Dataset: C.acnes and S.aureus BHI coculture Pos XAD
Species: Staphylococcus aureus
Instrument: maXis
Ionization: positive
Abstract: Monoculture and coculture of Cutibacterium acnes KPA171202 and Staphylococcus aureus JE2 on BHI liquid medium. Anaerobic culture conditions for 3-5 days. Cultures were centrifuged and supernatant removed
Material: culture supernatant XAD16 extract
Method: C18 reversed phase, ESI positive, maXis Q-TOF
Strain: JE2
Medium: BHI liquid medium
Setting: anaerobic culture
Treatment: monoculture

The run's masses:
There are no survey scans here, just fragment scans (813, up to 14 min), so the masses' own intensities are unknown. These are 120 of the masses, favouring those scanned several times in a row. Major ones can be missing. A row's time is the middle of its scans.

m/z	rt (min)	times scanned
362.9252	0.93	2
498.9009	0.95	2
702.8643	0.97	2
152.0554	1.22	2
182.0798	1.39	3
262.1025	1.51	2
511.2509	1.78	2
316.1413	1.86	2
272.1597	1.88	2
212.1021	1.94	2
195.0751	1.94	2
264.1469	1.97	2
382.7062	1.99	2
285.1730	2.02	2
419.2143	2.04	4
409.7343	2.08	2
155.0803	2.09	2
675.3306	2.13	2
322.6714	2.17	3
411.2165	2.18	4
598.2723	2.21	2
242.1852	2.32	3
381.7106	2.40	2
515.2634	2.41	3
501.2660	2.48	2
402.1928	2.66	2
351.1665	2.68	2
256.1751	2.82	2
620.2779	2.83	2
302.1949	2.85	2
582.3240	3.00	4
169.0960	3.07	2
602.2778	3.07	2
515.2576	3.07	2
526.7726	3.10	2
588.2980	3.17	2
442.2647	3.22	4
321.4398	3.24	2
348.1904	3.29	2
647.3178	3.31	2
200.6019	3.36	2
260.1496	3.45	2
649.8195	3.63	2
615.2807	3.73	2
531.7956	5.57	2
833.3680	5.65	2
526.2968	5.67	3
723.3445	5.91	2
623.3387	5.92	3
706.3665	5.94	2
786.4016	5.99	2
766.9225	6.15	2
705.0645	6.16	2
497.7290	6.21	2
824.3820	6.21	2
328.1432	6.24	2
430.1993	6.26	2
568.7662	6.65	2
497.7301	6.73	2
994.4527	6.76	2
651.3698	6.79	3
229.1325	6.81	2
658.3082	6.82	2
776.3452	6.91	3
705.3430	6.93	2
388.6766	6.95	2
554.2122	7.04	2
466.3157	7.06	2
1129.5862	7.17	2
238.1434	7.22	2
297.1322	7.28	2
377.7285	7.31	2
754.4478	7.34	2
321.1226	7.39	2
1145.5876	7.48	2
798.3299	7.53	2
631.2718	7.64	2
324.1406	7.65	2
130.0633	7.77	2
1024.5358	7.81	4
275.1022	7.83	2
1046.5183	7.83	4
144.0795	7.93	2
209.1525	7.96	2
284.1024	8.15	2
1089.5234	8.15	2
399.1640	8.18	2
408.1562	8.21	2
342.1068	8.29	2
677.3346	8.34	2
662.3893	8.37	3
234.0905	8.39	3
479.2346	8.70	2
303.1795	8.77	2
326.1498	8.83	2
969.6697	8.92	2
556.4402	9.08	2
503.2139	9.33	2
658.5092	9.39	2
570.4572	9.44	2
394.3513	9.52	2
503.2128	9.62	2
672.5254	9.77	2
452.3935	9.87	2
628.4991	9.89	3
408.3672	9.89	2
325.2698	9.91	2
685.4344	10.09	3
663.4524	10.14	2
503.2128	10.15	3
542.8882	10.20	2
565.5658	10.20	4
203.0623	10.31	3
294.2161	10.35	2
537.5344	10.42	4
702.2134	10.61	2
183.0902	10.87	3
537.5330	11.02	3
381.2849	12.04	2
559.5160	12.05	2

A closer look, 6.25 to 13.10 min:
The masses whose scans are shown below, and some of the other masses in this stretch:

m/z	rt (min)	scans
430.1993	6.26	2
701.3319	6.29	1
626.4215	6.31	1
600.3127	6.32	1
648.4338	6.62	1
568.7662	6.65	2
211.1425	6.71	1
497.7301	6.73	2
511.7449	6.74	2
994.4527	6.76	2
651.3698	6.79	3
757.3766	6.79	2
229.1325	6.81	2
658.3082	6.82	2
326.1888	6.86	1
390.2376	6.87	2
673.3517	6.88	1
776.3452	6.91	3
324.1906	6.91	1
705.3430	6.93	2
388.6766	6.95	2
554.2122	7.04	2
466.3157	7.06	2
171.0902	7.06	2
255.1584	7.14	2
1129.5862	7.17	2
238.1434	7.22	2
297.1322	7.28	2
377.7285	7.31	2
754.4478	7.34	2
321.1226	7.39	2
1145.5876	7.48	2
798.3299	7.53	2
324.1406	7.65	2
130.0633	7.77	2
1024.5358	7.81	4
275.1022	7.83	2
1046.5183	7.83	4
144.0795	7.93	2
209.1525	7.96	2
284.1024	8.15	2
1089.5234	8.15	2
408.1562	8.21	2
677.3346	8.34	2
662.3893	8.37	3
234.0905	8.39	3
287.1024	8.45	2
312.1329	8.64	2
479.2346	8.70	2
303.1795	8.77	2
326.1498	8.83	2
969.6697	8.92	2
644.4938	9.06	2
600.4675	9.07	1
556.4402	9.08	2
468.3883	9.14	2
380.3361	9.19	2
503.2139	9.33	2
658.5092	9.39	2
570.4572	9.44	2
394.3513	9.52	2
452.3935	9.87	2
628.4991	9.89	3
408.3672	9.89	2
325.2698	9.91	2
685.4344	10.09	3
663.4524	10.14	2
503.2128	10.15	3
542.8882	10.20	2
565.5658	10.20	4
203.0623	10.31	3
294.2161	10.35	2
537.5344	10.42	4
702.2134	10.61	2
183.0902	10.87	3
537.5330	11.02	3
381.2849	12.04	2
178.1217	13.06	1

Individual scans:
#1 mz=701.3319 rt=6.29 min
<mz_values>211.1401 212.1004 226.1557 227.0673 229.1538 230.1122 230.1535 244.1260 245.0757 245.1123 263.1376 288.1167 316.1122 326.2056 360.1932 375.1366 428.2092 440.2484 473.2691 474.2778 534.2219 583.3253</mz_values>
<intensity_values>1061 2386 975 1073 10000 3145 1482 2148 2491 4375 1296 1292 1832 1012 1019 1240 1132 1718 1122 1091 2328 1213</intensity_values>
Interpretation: Ranked ion formulas (unconfirmed): C40H44F3N4O4+ 0.48. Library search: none.

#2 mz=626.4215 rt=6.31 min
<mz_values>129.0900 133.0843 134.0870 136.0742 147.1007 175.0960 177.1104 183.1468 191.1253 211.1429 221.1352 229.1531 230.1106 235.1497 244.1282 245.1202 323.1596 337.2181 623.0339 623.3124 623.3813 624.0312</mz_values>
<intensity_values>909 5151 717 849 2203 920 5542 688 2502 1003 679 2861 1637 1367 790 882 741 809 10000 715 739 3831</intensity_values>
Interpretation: Small ions: 147.1007 C7H15O3+. Formula: undetermined. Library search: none.

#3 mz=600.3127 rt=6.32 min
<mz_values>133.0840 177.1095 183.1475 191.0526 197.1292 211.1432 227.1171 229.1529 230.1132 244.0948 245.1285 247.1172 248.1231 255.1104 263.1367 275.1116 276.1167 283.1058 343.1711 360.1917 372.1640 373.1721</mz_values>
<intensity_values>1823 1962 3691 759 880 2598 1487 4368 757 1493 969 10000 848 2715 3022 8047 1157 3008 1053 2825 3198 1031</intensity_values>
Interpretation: Tentative composition C29H42N7O7+. Estimated probability 0.51.
Peak assignments:
- 183.1475 C10H19N2O+
- 191.0526 C7H11O6+
- 197.1292 C15H17+
- 211.1432 C11H19N2O2+
- 227.1171 C14H15N2O+
- 229.1529 C11H21N2O3+
- 230.1132 C10H12N7+
- 244.0948 C14H14NO3+
- 245.1285 C19H17+
- 247.1172 C12H15N4O2+
- 255.1104 C15H15N2O2+
- 263.1367 C14H19N2O3+
- 283.1058 C16H15N2O3+
- 372.1640 C18H22N5O4+
- 373.1721 C20H25N2O5+

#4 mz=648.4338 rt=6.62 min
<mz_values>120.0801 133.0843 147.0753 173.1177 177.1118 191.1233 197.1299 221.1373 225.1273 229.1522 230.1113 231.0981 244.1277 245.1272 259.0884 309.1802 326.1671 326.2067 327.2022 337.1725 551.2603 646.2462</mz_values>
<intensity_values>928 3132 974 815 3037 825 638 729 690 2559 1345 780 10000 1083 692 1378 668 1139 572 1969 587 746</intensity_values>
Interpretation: Small ions: 120.0801 C8H10N+. Formula: undetermined. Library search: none.

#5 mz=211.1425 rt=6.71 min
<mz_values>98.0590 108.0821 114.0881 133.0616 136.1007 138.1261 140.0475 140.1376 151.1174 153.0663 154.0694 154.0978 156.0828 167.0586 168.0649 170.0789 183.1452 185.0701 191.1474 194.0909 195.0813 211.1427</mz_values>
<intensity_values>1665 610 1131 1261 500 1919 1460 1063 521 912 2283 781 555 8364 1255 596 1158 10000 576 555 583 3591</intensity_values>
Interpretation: Tentative composition C11H19N2O2+. Some main peaks are unassigned, so the spectrum may be mixed.

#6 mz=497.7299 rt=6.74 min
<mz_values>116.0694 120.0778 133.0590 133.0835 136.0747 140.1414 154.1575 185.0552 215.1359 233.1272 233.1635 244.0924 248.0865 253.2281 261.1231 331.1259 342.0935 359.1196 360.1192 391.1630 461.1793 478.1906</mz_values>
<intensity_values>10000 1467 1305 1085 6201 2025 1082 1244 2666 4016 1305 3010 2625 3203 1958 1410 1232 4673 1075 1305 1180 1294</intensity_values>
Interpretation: Small ions: 154.1575 C10H20N+, 140.1414 C9H18N+, 116.0694 C5H10NO2+. Formula: undetermined. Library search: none.

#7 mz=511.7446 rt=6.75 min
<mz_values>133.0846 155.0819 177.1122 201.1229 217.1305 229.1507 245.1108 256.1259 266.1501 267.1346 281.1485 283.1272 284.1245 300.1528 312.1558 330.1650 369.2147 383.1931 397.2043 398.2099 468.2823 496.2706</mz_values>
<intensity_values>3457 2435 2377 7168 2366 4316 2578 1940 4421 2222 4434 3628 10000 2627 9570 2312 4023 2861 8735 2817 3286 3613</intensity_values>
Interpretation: Formula: undetermined. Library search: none.

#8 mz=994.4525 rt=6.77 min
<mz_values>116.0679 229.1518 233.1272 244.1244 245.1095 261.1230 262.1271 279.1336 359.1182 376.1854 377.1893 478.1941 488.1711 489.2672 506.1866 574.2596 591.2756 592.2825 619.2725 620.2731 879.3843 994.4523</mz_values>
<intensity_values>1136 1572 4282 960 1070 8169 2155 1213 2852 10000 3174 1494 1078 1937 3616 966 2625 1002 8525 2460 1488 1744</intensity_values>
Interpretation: Tentative composition C47H64N9O15+. Estimated probability 0.61.
Peak assignments:
- 229.1518 C11H21N2O3+
- 233.1272 C13H17N2O2+
- 994.4523 C47H64N9O15+ precursor

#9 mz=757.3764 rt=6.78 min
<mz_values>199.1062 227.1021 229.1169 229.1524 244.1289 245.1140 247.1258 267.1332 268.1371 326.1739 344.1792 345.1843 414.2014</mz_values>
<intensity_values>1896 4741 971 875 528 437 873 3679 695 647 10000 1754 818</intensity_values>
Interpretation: Tentative composition C37H53N6O11+. Estimated probability 0.78.
Peak assignments:
- 199.1062 C9H15N2O3+
- 229.1524 C11H21N2O3+
- 247.1258 C10H19N2O5+
- 326.1739 C20H24NO3+
- 344.1792 C15H26N3O6+

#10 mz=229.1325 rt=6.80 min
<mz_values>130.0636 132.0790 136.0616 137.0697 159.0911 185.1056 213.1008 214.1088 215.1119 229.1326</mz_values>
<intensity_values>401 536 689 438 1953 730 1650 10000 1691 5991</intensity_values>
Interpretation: [M+H]+ of C14H16N2O, probably Aureusimine B, CC(C)c1ncc(Cc2ccccc2)[nH]c1=O. Estimated probability 0.72. Likely class: Diazines.
Peak assignments:
- 130.0636 C9H8N+ (loss of C5H9NO)
- 132.0790 C9H10N+ (loss of C5H7NO)
- 137.0697 C7H9N2O+ (piece *c1cnc(C(C)C)c(=O)[nH]1)
- 159.0911 C10H11N2+ (loss of C4H6O)
- 185.1056 C12H13N2+ (loss of C2H4O)
- 213.1008 C13H13N2O+ (loss of CH4)
- 214.1088 C13H14N2O+•
- 229.1326 C14H17N2O+ precursor
Possible structures for C14H16N2O [M+H]+ (probability):
- Aureusimine B, CC(C)c1ncc(Cc2ccccc2)[nH]c1=O 0.72
- something else 0.28

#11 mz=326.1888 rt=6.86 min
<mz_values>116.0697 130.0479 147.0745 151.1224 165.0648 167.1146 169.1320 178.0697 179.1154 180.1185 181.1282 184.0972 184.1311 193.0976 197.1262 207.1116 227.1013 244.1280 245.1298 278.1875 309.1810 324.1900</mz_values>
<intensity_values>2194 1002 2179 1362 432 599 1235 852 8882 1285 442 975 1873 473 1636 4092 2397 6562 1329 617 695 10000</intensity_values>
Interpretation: Small ions: 151.1224 C9H15N2+, 147.0745 C5H11N2O3+, 116.0697 C5H10NO2+. Formula: undetermined. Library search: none.

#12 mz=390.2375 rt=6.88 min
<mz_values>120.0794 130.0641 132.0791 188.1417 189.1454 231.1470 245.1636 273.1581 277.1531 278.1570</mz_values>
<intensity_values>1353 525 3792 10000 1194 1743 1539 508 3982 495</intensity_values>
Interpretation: Tentative composition C21H32N3O4+. Estimated probability 0.78.
Peak assignments:
- 120.0794 C8H10N+
- 130.0641 C9H8N+
- 132.0791 C9H10N+
- 188.1417 C13H18N+
- 231.1470 C14H19N2O+
- 245.1636 C15H21N2O+
- 273.1581 C16H21N2O2+
- 277.1531 C15H21N2O3+

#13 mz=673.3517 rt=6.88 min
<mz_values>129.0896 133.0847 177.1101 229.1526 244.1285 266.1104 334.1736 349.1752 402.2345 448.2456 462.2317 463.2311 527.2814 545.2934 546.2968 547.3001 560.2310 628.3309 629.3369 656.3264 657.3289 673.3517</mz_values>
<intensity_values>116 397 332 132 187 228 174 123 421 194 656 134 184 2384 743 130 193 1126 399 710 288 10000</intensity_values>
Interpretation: Ion C31H50N6NaO9+, likely [M+Na]+ of C31H50N6O9; structure open. Estimated probability 0.76.
Peak assignments:
- 129.0896 C7H13O2+
- 560.2310 C24H35N5NaO9+
- 673.3517 C31H50N6NaO9+ precursor

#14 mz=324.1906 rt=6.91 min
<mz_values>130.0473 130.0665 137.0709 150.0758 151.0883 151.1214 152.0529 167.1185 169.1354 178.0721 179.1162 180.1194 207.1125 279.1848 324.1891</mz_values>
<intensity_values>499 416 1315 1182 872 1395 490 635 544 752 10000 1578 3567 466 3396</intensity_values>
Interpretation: Composition C16H26N3O4+; not identified further. Estimated probability 0.96. Likely class: Carboxylic acids and derivatives. This scan alone may not settle the call.
Peak assignments:
- 150.0758 C5H12NO4+
- 151.1214 C9H15N2+
- 179.1162 C10H15N2O+
- 324.1891 C16H26N3O4+ precursor

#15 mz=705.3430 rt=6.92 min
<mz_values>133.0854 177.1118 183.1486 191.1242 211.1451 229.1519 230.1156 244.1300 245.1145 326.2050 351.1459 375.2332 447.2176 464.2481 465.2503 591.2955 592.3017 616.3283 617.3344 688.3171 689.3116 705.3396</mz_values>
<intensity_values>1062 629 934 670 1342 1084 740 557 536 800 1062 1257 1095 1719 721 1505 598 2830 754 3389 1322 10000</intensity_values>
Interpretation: Small ions: 133.0854 C6H13O3+. Often a marker: 133.0854 (polyethylene glycol unit); isomers are possible. Ranked ion formulas (unconfirmed): C42H49N4O4S+ 0.11; C38H49N4O9+ 0.09. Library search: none.

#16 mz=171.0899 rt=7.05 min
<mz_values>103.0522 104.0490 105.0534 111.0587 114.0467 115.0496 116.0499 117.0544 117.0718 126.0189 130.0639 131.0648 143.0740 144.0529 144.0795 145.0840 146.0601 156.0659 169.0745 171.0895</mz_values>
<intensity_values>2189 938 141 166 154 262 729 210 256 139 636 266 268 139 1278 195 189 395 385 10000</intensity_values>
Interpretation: Ion C11H11N2+, likely [M+H]+ of C11H10N2; structure open. Estimated probability 0.98.
Peak assignments:
- 103.0522 C8H7+ (loss of C3H4N2)
- 104.0490 C7H6N+ (loss of C4H5N)
- 130.0639 C9H8N+ (loss of C2H3N)
- 144.0795 C10H10N+ (loss of HCN)
- 156.0659 C10H8N2+•
- 171.0895 C11H11N2+ precursor
Possible structures for C11H10N2 [M+H]+ (probability):
- 2-methyl-5-phenylpyrazine, Cc1cnc(-c2ccccc2)cn1 0.08
- 2-methyl-6-phenylpyrazine, Cc1cncc(-c2ccccc2)n1 0.07
- something else 0.85

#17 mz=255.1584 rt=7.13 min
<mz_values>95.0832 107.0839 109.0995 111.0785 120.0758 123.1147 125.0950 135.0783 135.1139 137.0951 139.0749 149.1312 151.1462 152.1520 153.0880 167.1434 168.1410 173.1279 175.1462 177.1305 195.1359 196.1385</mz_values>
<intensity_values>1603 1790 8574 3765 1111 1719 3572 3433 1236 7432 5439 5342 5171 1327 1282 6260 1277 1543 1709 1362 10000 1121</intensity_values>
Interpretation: Composition C14H23O4+; not identified further. Estimated probability 0.99.
Peak assignments:
- 107.0839 C8H11+
- 109.0995 C8H13+
- 111.0785 C7H11O+
- 123.1147 C9H15+
- 125.0950 C8H13O+
- 135.0783 C9H11O+
- 137.0951 C9H13O+
- 139.0749 C8H11O2+
- 149.1312 C11H17+
- 151.1462 C11H19+
- 175.1462 C13H19+ (loss of CH4O4)
- 195.1359 C12H19O2+ (loss of C2H4O2)

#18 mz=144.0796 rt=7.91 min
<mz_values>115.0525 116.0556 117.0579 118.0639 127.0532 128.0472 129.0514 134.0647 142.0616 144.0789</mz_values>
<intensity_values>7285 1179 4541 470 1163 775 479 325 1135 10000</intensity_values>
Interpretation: Composition C10H10N+; not identified further. Estimated probability 1.00. Likely class: Indoles and derivatives.
Peak assignments:
- 115.0525 C9H7+ (loss of CH3N)
- 127.0532 C10H7+ (loss of NH3)
- 128.0472 C9H6N+ (loss of CH4)
- 144.0789 C10H10N+ precursor

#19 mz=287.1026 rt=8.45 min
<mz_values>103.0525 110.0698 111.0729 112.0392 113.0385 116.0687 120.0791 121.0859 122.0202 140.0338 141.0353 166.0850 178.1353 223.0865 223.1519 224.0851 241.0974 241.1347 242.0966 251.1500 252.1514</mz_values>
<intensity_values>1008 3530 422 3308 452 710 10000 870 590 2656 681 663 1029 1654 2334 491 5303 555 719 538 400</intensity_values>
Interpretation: Mass differences fit CH2O2 + H2O to 223.0865. Small ions: 120.0791 C8H10N+, 116.0687 C5H10NO2+, 112.0392 C5H6NO2+. Often a marker: 120.0791 (phenylalanine immonium); isomers are possible. Formula: undetermined. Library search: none.

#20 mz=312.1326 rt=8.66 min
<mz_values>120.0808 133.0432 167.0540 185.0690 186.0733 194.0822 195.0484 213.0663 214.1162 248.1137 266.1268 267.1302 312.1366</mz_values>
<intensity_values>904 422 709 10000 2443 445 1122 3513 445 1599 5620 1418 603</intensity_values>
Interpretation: [M+H]+ of C17H17N3O3; best candidate, uncertain: CC(C)C(NC(=O)c1cc2c(cn1)[nH]c1ccccc12)C(=O)O. Estimated probability 0.55.
Peak assignments:
- 120.0808 C8H10N+
- 185.0690 C11H9N2O+
- 248.1137 C13H16N2O3+•
- 266.1268 C16H16N3O+ (loss of CH2O2)
Possible structures for C17H17N3O3 [M+H]+ (probability):
- CC(C)C(NC(=O)c1cc2c(cn1)[nH]c1ccccc12)C(=O)O 0.55
- CC(C)C(NC(=O)c1nccc2c1[nH]c1ccccc12)C(=O)O (in silico) 0.05
- something else 0.40

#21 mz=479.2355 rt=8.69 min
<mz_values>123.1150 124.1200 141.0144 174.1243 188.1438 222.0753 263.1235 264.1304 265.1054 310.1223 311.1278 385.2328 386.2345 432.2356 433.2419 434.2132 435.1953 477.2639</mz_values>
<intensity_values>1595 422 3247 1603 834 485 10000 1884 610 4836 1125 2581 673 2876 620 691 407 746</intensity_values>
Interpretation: Ion C22H36N2NaO8+, likely [M+Na]+ of C22H36N2O8; structure open. Estimated probability 0.87.
Peak assignments:
- 123.1150 C9H15+
- 141.0144 C4H6NaO4+
- 174.1243 C10H17NNa+
- 222.0753 C11H12NO4+
- 265.1054 C14H17O5+
- 310.1223 C13H21NNaO6+
- 434.2132 C21H33NNaO7+ (loss of CH3NO)
- 435.1953 C21H32NaO8+ (loss of CH4N2)

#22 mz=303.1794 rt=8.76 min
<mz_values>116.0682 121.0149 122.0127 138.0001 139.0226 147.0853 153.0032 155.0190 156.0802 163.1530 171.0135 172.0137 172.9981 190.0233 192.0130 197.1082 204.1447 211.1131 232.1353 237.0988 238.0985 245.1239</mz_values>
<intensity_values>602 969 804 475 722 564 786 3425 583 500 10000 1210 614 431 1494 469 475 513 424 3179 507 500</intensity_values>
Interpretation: Small ions: 163.1530 C6H19N4O+, 156.0802 C11H10N+. Formula: undetermined. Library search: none.

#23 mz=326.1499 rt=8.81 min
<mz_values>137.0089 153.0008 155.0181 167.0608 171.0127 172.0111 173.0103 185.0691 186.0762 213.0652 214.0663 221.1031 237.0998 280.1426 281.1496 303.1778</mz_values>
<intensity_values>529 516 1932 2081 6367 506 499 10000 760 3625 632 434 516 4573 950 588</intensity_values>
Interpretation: Ion C18H20N3O3+, likely [M+H]+ of C18H19N3O3; structure open. This scan alone may not settle the call. Estimated probability 0.92.
Peak assignments:
- 185.0691 C11H9N2O+
- 213.0652 C12H9N2O2+
- 237.0998 C15H13N2O+ (loss of C3H7NO2)
- 280.1426 C17H18N3O+ (loss of CH2O2)
Possible structures for C18H19N3O3 [M+H]+ (probability):
- CC(C)CC(NC(=O)c1cc2c(cn1)[nH]c1ccccc12)C(=O)O 0.46
- CCC(C)C(NC(=O)c1cc2c(cn1)[nH]c1ccccc12)C(=O)O 0.06
- something else 0.48

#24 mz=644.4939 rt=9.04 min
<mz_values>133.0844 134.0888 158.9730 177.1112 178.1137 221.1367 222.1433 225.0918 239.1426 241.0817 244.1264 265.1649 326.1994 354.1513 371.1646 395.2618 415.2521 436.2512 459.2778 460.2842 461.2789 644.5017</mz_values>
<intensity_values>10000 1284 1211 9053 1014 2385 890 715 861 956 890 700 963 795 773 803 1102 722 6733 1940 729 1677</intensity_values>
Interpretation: Likely CCCCCCCCCCCCOCCOCCOCCOCCOCCOCCOCCOCCOCCOCCO or a close isomer (C32H66O11, [M+NH4]+). Estimated probability 0.71. Likely class: Organooxygen compounds.
Peak assignments:
- 133.0844 C6H13O3+
- 177.1112 C8H17O4+
- 221.1367 C10H21O5+
- 415.2521 C18H39O10+
- 459.2778 C20H43O11+

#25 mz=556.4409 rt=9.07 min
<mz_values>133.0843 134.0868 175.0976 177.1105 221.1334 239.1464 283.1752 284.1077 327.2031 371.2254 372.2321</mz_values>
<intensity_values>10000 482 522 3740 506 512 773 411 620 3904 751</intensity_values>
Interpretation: [M+NH4]+ of C28H58O9; a weak lead is Octaethylene glycol monododecyl ether, CCCCCCCCCCCCOCCOCCOCCOCCOCCOCCOCCOCCO or something close to it. Estimated probability 0.64. Likely class: Organooxygen compounds.
Peak assignments:
- 133.0843 C6H13O3+
- 177.1105 C8H17O4+
- 239.1464 C10H23O6+
- 371.2254 C16H35O9+

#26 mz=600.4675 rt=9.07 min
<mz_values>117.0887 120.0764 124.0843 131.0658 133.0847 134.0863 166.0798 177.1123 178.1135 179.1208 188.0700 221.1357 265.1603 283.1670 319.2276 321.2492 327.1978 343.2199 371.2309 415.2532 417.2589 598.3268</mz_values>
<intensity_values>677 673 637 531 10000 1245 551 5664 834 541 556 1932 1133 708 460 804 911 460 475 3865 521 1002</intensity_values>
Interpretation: Composition C30H66NO10+; not identified further. Estimated probability 1.00. Likely class: Organooxygen compounds.
Peak assignments:
- 133.0847 C6H13O3+
- 177.1123 C11H15NO+•
- 188.0700 C11H10NO2+
- 221.1357 C10H21O5+
- 265.1603 C12H25O6+
- 283.1670 C19H23O2+
- 327.1978 C14H31O8+

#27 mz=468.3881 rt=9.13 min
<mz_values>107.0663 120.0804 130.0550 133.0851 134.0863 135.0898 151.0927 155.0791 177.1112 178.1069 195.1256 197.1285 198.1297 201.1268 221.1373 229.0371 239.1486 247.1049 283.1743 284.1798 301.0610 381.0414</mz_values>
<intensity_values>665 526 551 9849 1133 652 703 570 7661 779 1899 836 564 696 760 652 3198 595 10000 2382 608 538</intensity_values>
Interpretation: Ion C24H54NO7+, likely [M+NH4]+ of C24H50O7; structure open. Estimated probability 0.93. Likely class: Organooxygen compounds.
Peak assignments:
- 178.1069 C7H16NO4+
- 201.1268 C14H17O+
- 283.1743 C12H27O7+

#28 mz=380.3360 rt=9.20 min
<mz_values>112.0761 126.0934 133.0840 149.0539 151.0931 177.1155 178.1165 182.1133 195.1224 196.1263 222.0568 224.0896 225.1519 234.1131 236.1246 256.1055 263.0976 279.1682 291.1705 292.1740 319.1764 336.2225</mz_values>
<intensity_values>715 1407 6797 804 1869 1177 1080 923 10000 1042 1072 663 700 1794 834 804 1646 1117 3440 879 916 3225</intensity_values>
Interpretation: Tentative composition C20H46NO5+.

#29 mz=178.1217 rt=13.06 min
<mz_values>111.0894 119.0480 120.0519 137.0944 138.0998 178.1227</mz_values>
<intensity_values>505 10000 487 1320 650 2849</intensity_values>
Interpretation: Composition C11H16NO+; not identified further. Estimated probability 0.95.
Peak assignments:
- 119.0480 C8H7O+ (loss of C3H9N)
- 137.0944 C9H13O+ (loss of C2H3N)
- 178.1227 C11H16NO+ precursor

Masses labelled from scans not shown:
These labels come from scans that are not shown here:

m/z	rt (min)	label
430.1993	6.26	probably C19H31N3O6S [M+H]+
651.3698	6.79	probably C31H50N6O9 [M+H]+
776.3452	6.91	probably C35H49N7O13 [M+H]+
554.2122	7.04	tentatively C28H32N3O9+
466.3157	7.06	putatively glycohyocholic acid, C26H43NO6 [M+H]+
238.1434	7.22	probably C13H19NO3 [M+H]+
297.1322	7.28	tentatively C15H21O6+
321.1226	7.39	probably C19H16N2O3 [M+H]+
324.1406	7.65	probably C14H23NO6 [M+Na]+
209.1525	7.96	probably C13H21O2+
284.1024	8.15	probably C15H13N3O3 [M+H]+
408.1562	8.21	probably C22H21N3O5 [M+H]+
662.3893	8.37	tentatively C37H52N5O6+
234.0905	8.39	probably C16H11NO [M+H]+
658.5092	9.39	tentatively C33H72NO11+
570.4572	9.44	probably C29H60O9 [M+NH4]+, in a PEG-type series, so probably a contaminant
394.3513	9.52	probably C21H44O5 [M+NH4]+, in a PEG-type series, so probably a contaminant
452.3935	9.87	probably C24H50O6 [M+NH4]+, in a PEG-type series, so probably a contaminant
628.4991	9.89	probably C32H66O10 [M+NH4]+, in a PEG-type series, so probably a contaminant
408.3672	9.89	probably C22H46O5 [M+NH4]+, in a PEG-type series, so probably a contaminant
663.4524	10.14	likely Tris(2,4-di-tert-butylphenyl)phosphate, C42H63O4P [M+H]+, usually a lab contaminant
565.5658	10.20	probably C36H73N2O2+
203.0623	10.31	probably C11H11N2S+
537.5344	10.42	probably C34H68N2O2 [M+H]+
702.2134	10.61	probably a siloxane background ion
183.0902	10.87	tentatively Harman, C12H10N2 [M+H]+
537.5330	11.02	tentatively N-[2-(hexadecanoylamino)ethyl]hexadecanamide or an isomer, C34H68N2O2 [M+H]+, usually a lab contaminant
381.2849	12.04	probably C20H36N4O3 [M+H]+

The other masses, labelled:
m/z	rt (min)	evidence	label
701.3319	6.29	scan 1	unknown
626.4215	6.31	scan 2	unknown
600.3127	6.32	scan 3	tentatively C29H42N7O7+
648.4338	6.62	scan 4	unknown
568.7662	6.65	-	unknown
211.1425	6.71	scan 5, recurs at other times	tentatively C11H19N2O2+ (the spectrum may be mixed) (perhaps background, or a peak's tail)
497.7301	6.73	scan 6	unknown
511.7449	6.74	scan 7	unknown
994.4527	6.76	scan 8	tentatively C47H64N9O15+
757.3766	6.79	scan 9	tentatively C37H53N6O11+
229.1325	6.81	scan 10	likely Aureusimine B, C14H16N2O [M+H]+
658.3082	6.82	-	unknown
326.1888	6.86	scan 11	unknown
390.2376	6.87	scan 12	tentatively C21H32N3O4+
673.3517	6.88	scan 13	probably C31H50N6O9 [M+Na]+
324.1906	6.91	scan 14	probably C16H26N3O4+
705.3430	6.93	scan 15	unknown
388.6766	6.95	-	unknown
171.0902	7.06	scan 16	probably C11H10N2 [M+H]+
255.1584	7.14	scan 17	C14H23O4+
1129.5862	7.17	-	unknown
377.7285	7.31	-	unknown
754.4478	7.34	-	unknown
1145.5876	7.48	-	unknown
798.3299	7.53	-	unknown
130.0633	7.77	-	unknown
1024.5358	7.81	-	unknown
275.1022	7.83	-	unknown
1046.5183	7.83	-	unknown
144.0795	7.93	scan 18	C10H10N+
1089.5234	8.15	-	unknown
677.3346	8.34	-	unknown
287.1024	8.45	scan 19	unknown
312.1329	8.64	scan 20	tentatively CC(C)C(NC(=O)c1cc2c(cn1)[nH]c1ccccc12)C(=O)O, C17H17N3O3 [M+H]+
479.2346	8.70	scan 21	probably C22H36N2O8 [M+Na]+
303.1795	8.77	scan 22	unknown
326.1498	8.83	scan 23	probably C18H19N3O3 [M+H]+
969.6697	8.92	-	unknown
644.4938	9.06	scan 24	likely CCCCCCCCCCCCOCCOCCOCCOCCOCCOCCOCCOCCOCCOCCO or an isomer, C32H66O11 [M+NH4]+, usually a lab contaminant
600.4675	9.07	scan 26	C30H66NO10+, in a PEG-type series, so probably a contaminant
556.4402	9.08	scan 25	tentatively Octaethylene glycol monododecyl ether or an isomer, C28H58O9 [M+NH4]+, usually a lab contaminant
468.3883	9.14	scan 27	probably C24H50O7 [M+NH4]+, in a PEG-type series, so probably a contaminant
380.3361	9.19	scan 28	tentatively C20H46NO5+, in a PEG-type series, so probably a contaminant
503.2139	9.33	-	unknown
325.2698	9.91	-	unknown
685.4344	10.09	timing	probably [M+Na]+ of the molecule that gives 663.4524 (likely Tris(2,4-di-tert-butylphenyl)phosphate), usually a lab contaminant
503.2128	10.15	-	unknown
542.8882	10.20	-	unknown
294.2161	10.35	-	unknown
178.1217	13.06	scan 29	C11H16NO+

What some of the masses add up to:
- At 10.14 min, 2 masses probably come from one molecule, likely Tris(2,4-di-tert-butylphenyl)phosphate (C42H63O4P), usually a lab contaminant: 663.4524 [M+H]+ and 685.4344 [M+Na]+.